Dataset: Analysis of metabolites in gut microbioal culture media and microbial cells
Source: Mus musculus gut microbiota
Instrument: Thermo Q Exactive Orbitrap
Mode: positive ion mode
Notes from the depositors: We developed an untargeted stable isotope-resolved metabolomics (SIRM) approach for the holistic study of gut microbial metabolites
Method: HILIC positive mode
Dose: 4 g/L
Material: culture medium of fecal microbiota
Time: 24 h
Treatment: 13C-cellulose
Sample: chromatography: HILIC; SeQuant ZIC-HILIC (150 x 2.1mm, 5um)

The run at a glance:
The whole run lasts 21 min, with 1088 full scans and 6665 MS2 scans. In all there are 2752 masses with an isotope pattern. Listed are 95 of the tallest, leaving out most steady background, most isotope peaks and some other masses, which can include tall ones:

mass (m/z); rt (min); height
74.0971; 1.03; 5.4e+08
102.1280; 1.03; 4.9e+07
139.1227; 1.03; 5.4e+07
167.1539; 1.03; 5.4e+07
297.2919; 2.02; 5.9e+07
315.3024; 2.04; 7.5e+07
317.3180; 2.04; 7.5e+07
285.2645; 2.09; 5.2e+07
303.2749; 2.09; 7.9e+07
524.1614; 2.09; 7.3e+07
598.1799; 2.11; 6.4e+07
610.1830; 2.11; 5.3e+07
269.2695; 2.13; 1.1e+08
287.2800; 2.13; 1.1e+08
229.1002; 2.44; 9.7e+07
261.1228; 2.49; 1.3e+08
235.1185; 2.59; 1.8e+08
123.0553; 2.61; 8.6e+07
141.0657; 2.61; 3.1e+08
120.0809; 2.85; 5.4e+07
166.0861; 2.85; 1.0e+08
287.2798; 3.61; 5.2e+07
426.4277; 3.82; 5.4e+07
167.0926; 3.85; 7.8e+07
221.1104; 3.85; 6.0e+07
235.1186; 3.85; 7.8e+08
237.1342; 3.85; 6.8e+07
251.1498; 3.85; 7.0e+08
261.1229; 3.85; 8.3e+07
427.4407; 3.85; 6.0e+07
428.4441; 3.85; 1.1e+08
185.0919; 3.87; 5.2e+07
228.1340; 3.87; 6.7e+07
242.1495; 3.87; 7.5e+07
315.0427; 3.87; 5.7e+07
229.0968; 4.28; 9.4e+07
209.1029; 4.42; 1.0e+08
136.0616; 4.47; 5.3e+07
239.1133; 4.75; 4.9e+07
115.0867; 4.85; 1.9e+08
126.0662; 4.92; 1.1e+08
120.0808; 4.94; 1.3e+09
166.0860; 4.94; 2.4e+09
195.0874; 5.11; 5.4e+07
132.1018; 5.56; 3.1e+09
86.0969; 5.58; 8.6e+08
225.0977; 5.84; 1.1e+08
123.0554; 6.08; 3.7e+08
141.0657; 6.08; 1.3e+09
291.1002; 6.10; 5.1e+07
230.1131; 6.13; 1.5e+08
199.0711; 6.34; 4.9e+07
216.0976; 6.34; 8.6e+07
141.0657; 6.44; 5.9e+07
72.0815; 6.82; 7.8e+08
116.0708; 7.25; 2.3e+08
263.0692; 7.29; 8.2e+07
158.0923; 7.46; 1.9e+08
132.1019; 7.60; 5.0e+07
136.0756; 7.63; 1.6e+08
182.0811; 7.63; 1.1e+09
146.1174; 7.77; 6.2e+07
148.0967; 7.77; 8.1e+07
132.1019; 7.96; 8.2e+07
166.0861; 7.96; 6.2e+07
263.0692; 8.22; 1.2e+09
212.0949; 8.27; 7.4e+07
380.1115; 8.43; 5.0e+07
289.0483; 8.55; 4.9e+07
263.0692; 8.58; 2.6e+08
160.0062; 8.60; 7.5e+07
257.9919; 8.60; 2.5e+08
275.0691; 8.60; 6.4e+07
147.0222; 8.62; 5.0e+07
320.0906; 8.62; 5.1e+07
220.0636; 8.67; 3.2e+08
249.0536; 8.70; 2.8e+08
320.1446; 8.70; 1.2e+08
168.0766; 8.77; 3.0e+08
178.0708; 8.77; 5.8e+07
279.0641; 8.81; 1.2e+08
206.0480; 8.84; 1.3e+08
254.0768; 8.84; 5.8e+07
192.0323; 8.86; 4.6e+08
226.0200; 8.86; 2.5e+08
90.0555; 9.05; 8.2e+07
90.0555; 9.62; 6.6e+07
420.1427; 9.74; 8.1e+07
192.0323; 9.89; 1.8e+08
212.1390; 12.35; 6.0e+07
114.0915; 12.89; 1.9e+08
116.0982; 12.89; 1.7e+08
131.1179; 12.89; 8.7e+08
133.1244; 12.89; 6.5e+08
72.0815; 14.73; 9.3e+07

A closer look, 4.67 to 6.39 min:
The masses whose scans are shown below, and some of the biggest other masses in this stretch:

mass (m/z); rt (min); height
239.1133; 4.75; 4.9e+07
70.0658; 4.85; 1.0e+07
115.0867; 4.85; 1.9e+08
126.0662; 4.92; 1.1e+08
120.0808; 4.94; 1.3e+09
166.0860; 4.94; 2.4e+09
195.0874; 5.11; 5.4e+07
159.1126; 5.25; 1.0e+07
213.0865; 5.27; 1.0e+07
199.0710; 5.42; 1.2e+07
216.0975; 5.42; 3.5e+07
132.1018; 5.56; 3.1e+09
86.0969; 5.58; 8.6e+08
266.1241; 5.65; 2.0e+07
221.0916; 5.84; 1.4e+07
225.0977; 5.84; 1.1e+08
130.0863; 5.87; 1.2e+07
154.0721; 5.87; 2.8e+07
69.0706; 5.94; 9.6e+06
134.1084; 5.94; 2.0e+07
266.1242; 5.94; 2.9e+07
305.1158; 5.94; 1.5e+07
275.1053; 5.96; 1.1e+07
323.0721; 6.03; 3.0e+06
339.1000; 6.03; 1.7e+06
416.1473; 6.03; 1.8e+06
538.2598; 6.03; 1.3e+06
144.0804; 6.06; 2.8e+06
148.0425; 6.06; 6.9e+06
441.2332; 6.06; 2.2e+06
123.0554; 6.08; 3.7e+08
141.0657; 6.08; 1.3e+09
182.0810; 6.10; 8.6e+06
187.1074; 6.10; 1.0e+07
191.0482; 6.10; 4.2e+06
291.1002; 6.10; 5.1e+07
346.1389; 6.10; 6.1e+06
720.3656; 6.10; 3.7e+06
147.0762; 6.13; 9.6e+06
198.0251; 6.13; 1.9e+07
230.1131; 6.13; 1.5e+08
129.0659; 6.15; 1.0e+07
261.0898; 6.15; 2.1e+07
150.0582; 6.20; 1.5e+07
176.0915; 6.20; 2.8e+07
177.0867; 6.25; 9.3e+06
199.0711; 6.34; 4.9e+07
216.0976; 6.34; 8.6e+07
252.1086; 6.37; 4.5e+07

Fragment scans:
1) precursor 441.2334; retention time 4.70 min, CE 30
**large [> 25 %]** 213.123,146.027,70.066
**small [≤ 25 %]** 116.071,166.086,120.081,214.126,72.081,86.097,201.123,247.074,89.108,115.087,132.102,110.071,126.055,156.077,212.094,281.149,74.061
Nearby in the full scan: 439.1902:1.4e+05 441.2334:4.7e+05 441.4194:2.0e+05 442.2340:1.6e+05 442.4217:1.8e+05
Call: Likely formula C20H32N4O7 ([M+H]+, ion C20H33N4O7+). Confidence 0.95.
Fragment ions: m/z 70.066 C4H8N+ | m/z 72.081 C4H10N+ | m/z 86.097 C5H12N+ | m/z 89.108 C4H13N2+ | m/z 110.071 C5H8N3+ | m/z 115.087 C5H11N2O+ | m/z 116.071 C5H10NO2+ | m/z 120.081 C8H10N+ | m/z 126.055 C6H8NO2+ | m/z 132.102 C6H14NO2+ | m/z 166.086 C9H12NO2+ | m/z 201.123 C9H17N2O3+ | m/z 213.123 C10H17N2O3+

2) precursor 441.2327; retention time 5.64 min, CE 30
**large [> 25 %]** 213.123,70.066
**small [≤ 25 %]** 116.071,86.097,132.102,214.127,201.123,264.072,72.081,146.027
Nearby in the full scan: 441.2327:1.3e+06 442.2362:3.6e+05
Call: Likely formula C20H32N4O7 ([M+H]+, ion C20H33N4O7+). Confidence 0.88.
Fragment ions: m/z 70.066 C4H8N+ | m/z 72.081 C4H10N+ | m/z 86.097 C5H12N+ | m/z 116.071 C5H10NO2+ | m/z 132.102 C6H14NO2+ | m/z 201.123 C9H17N2O3+ | m/z 213.123 C10H17N2O3+
Structure candidates for C20H32N4O7 [M+H]+, most likely first: CCC(C)C(NC(=O)C(N)CC(=O)O)C(=O)N1CCCC1C(=O)N1CCCC1C(=O)O (in silico) (4%) | CC(C)CC(N)C(=O)NC(CC(=O)O)C(=O)N1CCCC1C(=O)N1CCCC1C(=O)O (in silico) (3%) | CC(C)CC(NC(=O)C(N)CC(=O)O)C(=O)N1CCCC1C(=O)N1CCCC1C(=O)O (in silico) (3%) | not listed (90%)

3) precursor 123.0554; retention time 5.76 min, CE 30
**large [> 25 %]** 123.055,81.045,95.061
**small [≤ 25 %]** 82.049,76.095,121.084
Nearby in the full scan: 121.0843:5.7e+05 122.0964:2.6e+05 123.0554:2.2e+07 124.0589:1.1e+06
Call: Likely formula C6H6N2O ([M+H]+, ion C6H7N2O+). Confidence 0.87.
Fragment ions: m/z 81.045 C4H5N2+ (C2H2O lost) | m/z 95.061 C5H7N2+ (CO lost) | m/z 123.055 C6H7N2O+ precursor

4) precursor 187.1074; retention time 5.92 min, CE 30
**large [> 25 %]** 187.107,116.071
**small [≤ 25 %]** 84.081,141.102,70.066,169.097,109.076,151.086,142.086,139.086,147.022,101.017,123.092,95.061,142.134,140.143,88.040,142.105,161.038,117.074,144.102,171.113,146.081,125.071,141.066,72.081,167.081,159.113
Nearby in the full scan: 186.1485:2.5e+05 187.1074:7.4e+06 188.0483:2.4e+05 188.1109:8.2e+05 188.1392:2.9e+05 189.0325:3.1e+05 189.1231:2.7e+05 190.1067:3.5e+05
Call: Likely formula C8H14N2O3 ([M+H]+, ion C8H15N2O3+). Confidence 0.90. Class: Carboxylic acids and derivatives.
Fragment ions: m/z 70.066 C4H8N+ | m/z 72.081 C4H10N+ | m/z 84.081 C5H10N+ | m/z 88.040 C3H6NO2+ (C5H9NO lost) | m/z 95.061 C5H7N2+ (C3H8O3 lost) | m/z 109.076 C6H9N2+ (C2H6O3 lost) | m/z 116.071 C5H10NO2+ (C3H5NO lost) | m/z 123.092 C7H11N2+ (CH2O2 + H2O lost) | m/z 125.071 C6H9N2O+ (C2H6O2 lost) | m/z 139.086 C7H11N2O+ (CH4O2 lost) | m/z 141.066 C6H9N2O2+ (C2H6O lost) | m/z 141.102 C7H13N2O+ (CH2O2 lost) | m/z 142.086 C7H12NO2+ (CH3NO lost) | m/z 144.102 C7H14NO2+ (HNCO lost) | m/z 146.081 C6H12NO3+ (C2H3N lost) | m/z 151.086 C8H11N2O+ (2 H2O lost) | m/z 159.113 C7H15N2O2+ (CO lost) | m/z 169.097 C8H13N2O2+ (H2O lost) | m/z 187.107 C8H15N2O3+ precursor

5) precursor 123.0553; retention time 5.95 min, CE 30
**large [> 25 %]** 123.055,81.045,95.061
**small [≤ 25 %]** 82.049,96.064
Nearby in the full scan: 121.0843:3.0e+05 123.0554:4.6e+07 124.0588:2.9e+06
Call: Ion formula C6H7N2O+; adduct and structure open. Confidence 1.00. Class: Azoles.
Fragment ions: m/z 81.045 C4H5N2+ (C2H2O lost) | m/z 95.061 C5H7N2+ (CO lost) | m/z 123.055 C6H7N2O+ precursor

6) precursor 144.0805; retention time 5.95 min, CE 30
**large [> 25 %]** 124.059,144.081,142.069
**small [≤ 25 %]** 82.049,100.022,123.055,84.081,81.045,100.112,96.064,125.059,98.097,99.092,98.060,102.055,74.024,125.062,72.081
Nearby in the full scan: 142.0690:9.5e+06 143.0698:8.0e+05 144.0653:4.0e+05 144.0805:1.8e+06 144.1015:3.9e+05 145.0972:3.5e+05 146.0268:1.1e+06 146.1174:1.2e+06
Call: Unknown.

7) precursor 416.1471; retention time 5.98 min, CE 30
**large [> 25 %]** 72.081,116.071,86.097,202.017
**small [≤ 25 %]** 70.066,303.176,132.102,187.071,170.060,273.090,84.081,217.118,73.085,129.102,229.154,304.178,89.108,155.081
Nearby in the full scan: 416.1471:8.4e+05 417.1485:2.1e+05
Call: Small ions: 132.102 C6H14NO2+, 116.071 C5H10NO2+, 86.097 C5H12N+, 72.081 C4H10N+, 70.066 C4H8N+. Possible markers: 86.097 (leucine or isoleucine immonium), 70.066 (proline immonium).

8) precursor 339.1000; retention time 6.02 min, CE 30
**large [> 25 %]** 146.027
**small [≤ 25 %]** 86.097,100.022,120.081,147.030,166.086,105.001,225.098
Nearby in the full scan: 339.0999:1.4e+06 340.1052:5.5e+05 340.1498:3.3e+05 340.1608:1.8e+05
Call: Small ions: 120.081 C8H10N+, 86.097 C5H12N+.

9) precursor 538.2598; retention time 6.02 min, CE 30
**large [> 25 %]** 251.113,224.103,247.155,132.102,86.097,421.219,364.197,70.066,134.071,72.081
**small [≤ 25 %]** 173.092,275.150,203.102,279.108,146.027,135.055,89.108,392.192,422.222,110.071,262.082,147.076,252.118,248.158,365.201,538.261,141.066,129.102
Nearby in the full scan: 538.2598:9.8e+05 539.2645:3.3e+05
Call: Tentative formulas, best first: C22H40N3O12+, score 0.16. Small ions: 173.092 C7H13N2O3+, 147.076 C5H11N2O3+, 141.066 C6H9N2O2+, 134.071 C7H8N3+, 132.102 C6H14NO2+, 129.102 C6H13N2O+, 110.071 C5H8N3+, 89.108 C4H13N2+, 86.097 C5H12N+, 72.081 C4H10N+, 70.066 C4H8N+. Possible markers: 86.097 (leucine or isoleucine immonium), 70.066 (proline immonium).

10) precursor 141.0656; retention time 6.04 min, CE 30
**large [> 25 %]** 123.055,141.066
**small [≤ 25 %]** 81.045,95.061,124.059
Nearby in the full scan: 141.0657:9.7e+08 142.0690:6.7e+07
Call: Tentatively imidazole propionate, O=C(O)CCc1c[nH]cn1 (C6H8N2O2, [M+H]+). Confidence 0.53.
Fragment ions: m/z 81.045 C4H5N2+ (C2H4O2 lost) | m/z 95.061 C5H7N2+ (CH2O2 lost) | m/z 123.055 C6H7N2O+ (H2O lost) | m/z 141.066 C6H9N2O2+ precursor
Structure candidates for C6H8N2O2 [M+H]+, most likely first: imidazole propionate, O=C(O)CCc1c[nH]cn1 (53%) | 2-(1,2-dihydropyrazin-2-yl)acetic acid, O=C(O)CC1C=NC=CN1 (5%) | not listed (42%)

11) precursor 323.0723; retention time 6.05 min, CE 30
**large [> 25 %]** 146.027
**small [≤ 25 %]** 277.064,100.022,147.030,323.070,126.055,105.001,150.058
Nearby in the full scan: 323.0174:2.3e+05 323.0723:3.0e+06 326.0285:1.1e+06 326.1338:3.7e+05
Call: Tentative formulas, best first: C11H19N2O5S2+, score 0.35.

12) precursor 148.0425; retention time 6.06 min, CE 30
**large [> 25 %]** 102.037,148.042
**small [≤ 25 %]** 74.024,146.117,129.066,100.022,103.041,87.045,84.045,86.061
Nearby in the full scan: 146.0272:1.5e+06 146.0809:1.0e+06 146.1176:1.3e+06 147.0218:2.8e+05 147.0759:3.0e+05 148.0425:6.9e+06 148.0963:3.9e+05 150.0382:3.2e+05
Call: Likely formula C5H9NO2S ([M+H]+, ion C5H10NO2S+). Confidence 0.93.
Fragment ions: m/z 74.024 C2H4NO2+ (C3H6S lost) | m/z 100.022 C4H6NS+ (CH4O2 lost) | m/z 102.037 C4H8NS+ (CH2O2 lost) | m/z 148.042 C5H10NO2S+ precursor

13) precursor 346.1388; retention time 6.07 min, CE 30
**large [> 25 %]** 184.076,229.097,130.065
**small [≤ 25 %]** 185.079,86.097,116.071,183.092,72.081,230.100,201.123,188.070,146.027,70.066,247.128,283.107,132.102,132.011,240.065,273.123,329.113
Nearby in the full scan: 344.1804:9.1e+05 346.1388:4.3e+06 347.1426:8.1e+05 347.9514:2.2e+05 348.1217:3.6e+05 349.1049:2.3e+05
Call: Tentative formulas, best first: C17H20N3O5+, score 0.85. Top candidate: [M+H]+ of C17H19N3O5. Under C17H20N3O5+: assigned product ions: 283.107 C16H15N2O3+, 229.097 C13H13N2O2+, 188.070 C11H10NO2+, 184.076 C12H10NO+, 183.092 C12H11N2+, 132.102 C6H14NO2+, 130.065 C9H8N+, 116.071 C5H10NO2+, 86.097 C5H12N+, 72.081 C4H10N+, 70.066 C4H8N+.

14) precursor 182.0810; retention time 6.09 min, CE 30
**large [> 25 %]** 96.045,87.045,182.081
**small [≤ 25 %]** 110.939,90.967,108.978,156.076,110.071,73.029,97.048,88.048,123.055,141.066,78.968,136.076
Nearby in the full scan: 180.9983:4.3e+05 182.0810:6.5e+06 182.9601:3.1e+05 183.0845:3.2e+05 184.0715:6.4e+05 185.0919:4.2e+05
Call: Ion formula C9H12NO3+; adduct and structure open. Confidence 0.99.
Fragment ions: m/z 73.029 C3H5O2+ | m/z 87.045 C4H7O2+ (C5H5NO lost) | m/z 96.045 C5H6NO+ (C4H6O2 lost) | m/z 182.081 C9H12NO3+ precursor

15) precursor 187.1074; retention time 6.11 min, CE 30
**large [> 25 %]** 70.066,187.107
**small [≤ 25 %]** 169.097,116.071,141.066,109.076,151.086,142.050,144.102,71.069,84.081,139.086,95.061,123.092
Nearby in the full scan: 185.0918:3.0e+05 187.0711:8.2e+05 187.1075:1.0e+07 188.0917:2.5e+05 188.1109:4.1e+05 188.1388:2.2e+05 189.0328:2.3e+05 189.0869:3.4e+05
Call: Ion formula C8H15N2O3+; adduct and structure open. Confidence 1.00.
Fragment ions: m/z 70.066 C4H8N+ | m/z 109.076 C6H9N2+ (C2H6O3 lost) | m/z 116.071 C5H10NO2+ (C3H5NO lost) | m/z 141.066 C6H9N2O2+ (C2H6O lost) | m/z 142.050 C6H8NO3+ (C2H7N lost) | m/z 151.086 C8H11N2O+ (2 H2O lost) | m/z 169.097 C8H13N2O2+ (H2O lost) | m/z 187.107 C8H15N2O3+ precursor

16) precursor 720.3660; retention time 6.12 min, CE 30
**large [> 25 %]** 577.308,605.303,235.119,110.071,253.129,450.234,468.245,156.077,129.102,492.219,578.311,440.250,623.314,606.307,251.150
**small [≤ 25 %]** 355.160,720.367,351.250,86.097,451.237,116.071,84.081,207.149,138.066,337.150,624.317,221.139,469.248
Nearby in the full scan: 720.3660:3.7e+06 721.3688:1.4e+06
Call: Likely formula C32H49N9O10 ([M+H]+, ion C32H50N9O10+). Confidence 0.92. Class: Polypeptides.
Fragment ions: m/z 84.081 C5H10N+ | m/z 86.097 C5H12N+ | m/z 110.071 C5H8N3+ | m/z 116.071 C5H10NO2+ | m/z 129.102 C6H13N2O+ | m/z 138.066 C6H8N3O+ | m/z 156.077 C6H10N3O2+ | m/z 207.149 C12H19N2O+ | m/z 492.219 C21H30N7O7+ | m/z 577.308 C26H41N8O7+ | m/z 605.303 C27H41N8O8+ | m/z 623.314 C27H43N8O9+ (C5H7NO lost) | m/z 720.367 C32H50N9O10+ precursor

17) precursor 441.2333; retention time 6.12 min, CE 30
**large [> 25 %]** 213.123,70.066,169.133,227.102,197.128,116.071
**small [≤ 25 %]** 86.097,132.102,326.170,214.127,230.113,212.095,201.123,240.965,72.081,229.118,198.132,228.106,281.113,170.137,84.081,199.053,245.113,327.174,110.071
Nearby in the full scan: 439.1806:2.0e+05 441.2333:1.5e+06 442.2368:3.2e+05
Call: Likely formula C20H32N4O7 ([M+H]+, ion C20H33N4O7+). Confidence 0.99.
Fragment ions: m/z 70.066 C4H8N+ | m/z 72.081 C4H10N+ | m/z 86.097 C5H12N+ | m/z 116.071 C5H10NO2+ | m/z 132.102 C6H14NO2+ | m/z 169.133 C9H17N2O+ | m/z 197.128 C10H17N2O2+ | m/z 201.123 C9H17N2O3+ | m/z 213.123 C10H17N2O3+ | m/z 227.102 C10H15N2O4+ | m/z 229.118 C10H17N2O4+ | m/z 230.113 C9H16N3O4+ | m/z 281.113 C13H17N2O5+ | m/z 326.170 C15H24N3O5+
Structure candidates for C20H32N4O7 [M+H]+, most likely first: CC(C)C(NC(=O)C1CCCN1)C(=O)NC(CCC(=O)O)C(=O)N1CCCC1C(=O)O (in silico) (11%) | not listed (89%)

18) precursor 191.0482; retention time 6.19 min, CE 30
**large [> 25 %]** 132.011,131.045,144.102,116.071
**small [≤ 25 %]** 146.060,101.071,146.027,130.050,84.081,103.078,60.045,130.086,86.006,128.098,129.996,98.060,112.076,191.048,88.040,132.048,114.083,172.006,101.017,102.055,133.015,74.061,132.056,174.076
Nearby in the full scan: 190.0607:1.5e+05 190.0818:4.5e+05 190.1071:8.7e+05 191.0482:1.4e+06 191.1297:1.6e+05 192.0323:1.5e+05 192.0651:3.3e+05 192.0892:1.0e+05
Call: Likely formula C6H10N2O3S ([M+H]+, ion C6H11N2O3S+). Confidence 0.92. Class: Carboxylic acids and derivatives.
Fragment ions: m/z 60.045 C2H6NO+ | m/z 74.061 C3H8NO+ | m/z 84.081 C5H10N+ | m/z 86.006 C3H4NS+ | m/z 88.040 C3H6NO2+ | m/z 98.060 C5H8NO+ (CH3NO2S lost) | m/z 101.017 C3H5N2S+ (C3H6O3 lost) | m/z 101.071 C4H9N2O+ (C2H2O2S lost) | m/z 102.055 C4H8NO2+ (C2H3NOS lost) | m/z 112.076 C6H10NO+ (HNO2S lost) | m/z 116.071 C5H10NO2+ (CHNOS lost) | m/z 129.996 C4H4NO2S+ (C2H7NO lost) | m/z 130.050 C5H8NO3+ (CH3NS lost) | m/z 131.045 C4H7N2O3+ (C2H4S lost) | m/z 132.011 C4H6NO2S+ (C2H5NO lost) | m/z 146.027 C5H8NO2S+ (CH3NO lost) | m/z 191.048 C6H11N2O3S+ precursor

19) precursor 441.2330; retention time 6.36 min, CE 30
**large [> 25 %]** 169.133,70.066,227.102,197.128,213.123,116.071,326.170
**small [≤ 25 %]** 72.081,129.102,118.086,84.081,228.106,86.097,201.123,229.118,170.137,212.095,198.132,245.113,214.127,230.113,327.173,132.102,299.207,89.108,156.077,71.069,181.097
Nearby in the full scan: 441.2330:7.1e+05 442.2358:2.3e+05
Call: Likely formula C20H32N4O7 ([M+H]+, ion C20H33N4O7+). Confidence 1.00.
Fragment ions: m/z 70.066 C4H8N+ | m/z 72.081 C4H10N+ | m/z 84.081 C5H10N+ | m/z 86.097 C5H12N+ | m/z 89.108 C4H13N2+ | m/z 116.071 C5H10NO2+ | m/z 118.086 C5H12NO2+ | m/z 129.102 C6H13N2O+ | m/z 132.102 C6H14NO2+ | m/z 156.077 C6H10N3O2+ | m/z 169.133 C9H17N2O+ | m/z 197.128 C10H17N2O2+ | m/z 201.123 C9H17N2O3+ | m/z 213.123 C10H17N2O3+ | m/z 227.102 C10H15N2O4+ | m/z 229.118 C10H17N2O4+ | m/z 230.113 C9H16N3O4+ | m/z 245.113 C10H17N2O5+ | m/z 326.170 C15H24N3O5+
Structure candidates for C20H32N4O7 [M+H]+, most likely first: CC(C)C(NC(=O)C1CCCN1)C(=O)NC(CCC(=O)O)C(=O)N1CCCC1C(=O)O (in silico) (11%) | not listed (89%)

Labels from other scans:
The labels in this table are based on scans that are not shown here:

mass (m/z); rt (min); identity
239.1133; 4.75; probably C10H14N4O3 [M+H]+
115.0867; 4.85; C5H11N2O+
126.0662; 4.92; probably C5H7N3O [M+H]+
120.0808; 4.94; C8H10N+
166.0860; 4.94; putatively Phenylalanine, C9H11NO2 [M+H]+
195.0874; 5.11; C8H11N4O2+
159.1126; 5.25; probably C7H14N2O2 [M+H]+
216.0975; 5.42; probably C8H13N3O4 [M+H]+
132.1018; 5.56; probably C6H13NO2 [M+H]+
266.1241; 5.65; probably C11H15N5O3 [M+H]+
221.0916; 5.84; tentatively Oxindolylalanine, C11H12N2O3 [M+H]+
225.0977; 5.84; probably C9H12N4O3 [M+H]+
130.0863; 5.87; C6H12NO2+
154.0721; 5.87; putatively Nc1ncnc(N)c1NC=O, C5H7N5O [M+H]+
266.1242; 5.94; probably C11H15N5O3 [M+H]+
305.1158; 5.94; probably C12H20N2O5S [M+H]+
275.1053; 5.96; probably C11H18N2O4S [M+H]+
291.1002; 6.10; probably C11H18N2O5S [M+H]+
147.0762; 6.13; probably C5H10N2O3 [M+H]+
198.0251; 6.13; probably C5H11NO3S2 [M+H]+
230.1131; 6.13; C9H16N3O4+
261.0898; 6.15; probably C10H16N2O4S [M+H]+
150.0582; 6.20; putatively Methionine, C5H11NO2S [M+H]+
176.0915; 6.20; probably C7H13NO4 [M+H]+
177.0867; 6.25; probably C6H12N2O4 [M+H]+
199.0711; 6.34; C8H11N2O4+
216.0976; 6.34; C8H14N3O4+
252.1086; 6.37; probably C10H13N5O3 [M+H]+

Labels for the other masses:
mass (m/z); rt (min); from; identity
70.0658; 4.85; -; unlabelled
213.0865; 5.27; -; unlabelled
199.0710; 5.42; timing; probably [M+H-NH3]+ of the molecule that gives 216.0975 (C8H13N3O4)
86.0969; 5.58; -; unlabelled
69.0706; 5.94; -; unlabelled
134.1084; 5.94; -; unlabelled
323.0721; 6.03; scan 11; unlabelled
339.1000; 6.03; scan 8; unlabelled
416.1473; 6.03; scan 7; unlabelled
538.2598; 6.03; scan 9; unlabelled
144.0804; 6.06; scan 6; unlabelled
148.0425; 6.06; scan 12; probably C5H9NO2S [M+H]+
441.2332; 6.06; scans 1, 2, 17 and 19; probably C20H32N4O7 [M+H]+
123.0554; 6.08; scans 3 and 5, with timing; probably [M+H-H2O]+ of the molecule that gives 141.0657 (tentatively imidazole propionate)
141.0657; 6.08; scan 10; tentatively imidazole propionate, C6H8N2O2 [M+H]+
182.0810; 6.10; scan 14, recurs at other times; C9H12NO3+ (perhaps background, or a peak's tail)
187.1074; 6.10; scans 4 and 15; probably C8H14N2O3 [M+H]+
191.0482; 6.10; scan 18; probably C6H10N2O3S [M+H]+
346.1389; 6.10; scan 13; unlabelled
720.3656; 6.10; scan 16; probably C32H49N9O10 [M+H]+
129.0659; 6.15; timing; probably [M+H-H2O]+ of the molecule that gives 147.0762 (C5H10N2O3)

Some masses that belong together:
- At 5.42 min, 2 masses probably come from one molecule, C8H13N3O4: 216.0975 [M+H]+ and 199.0710 [M+H-NH3]+.
- At 6.08 min, 2 masses probably come from one molecule, tentatively imidazole propionate (C6H8N2O2): 141.0657 [M+H]+ and 123.0554 [M+H-H2O]+.
- At 6.13 min, 2 masses probably come from one molecule, C5H10N2O3: 147.0762 [M+H]+ and 129.0659 [M+H-H2O]+.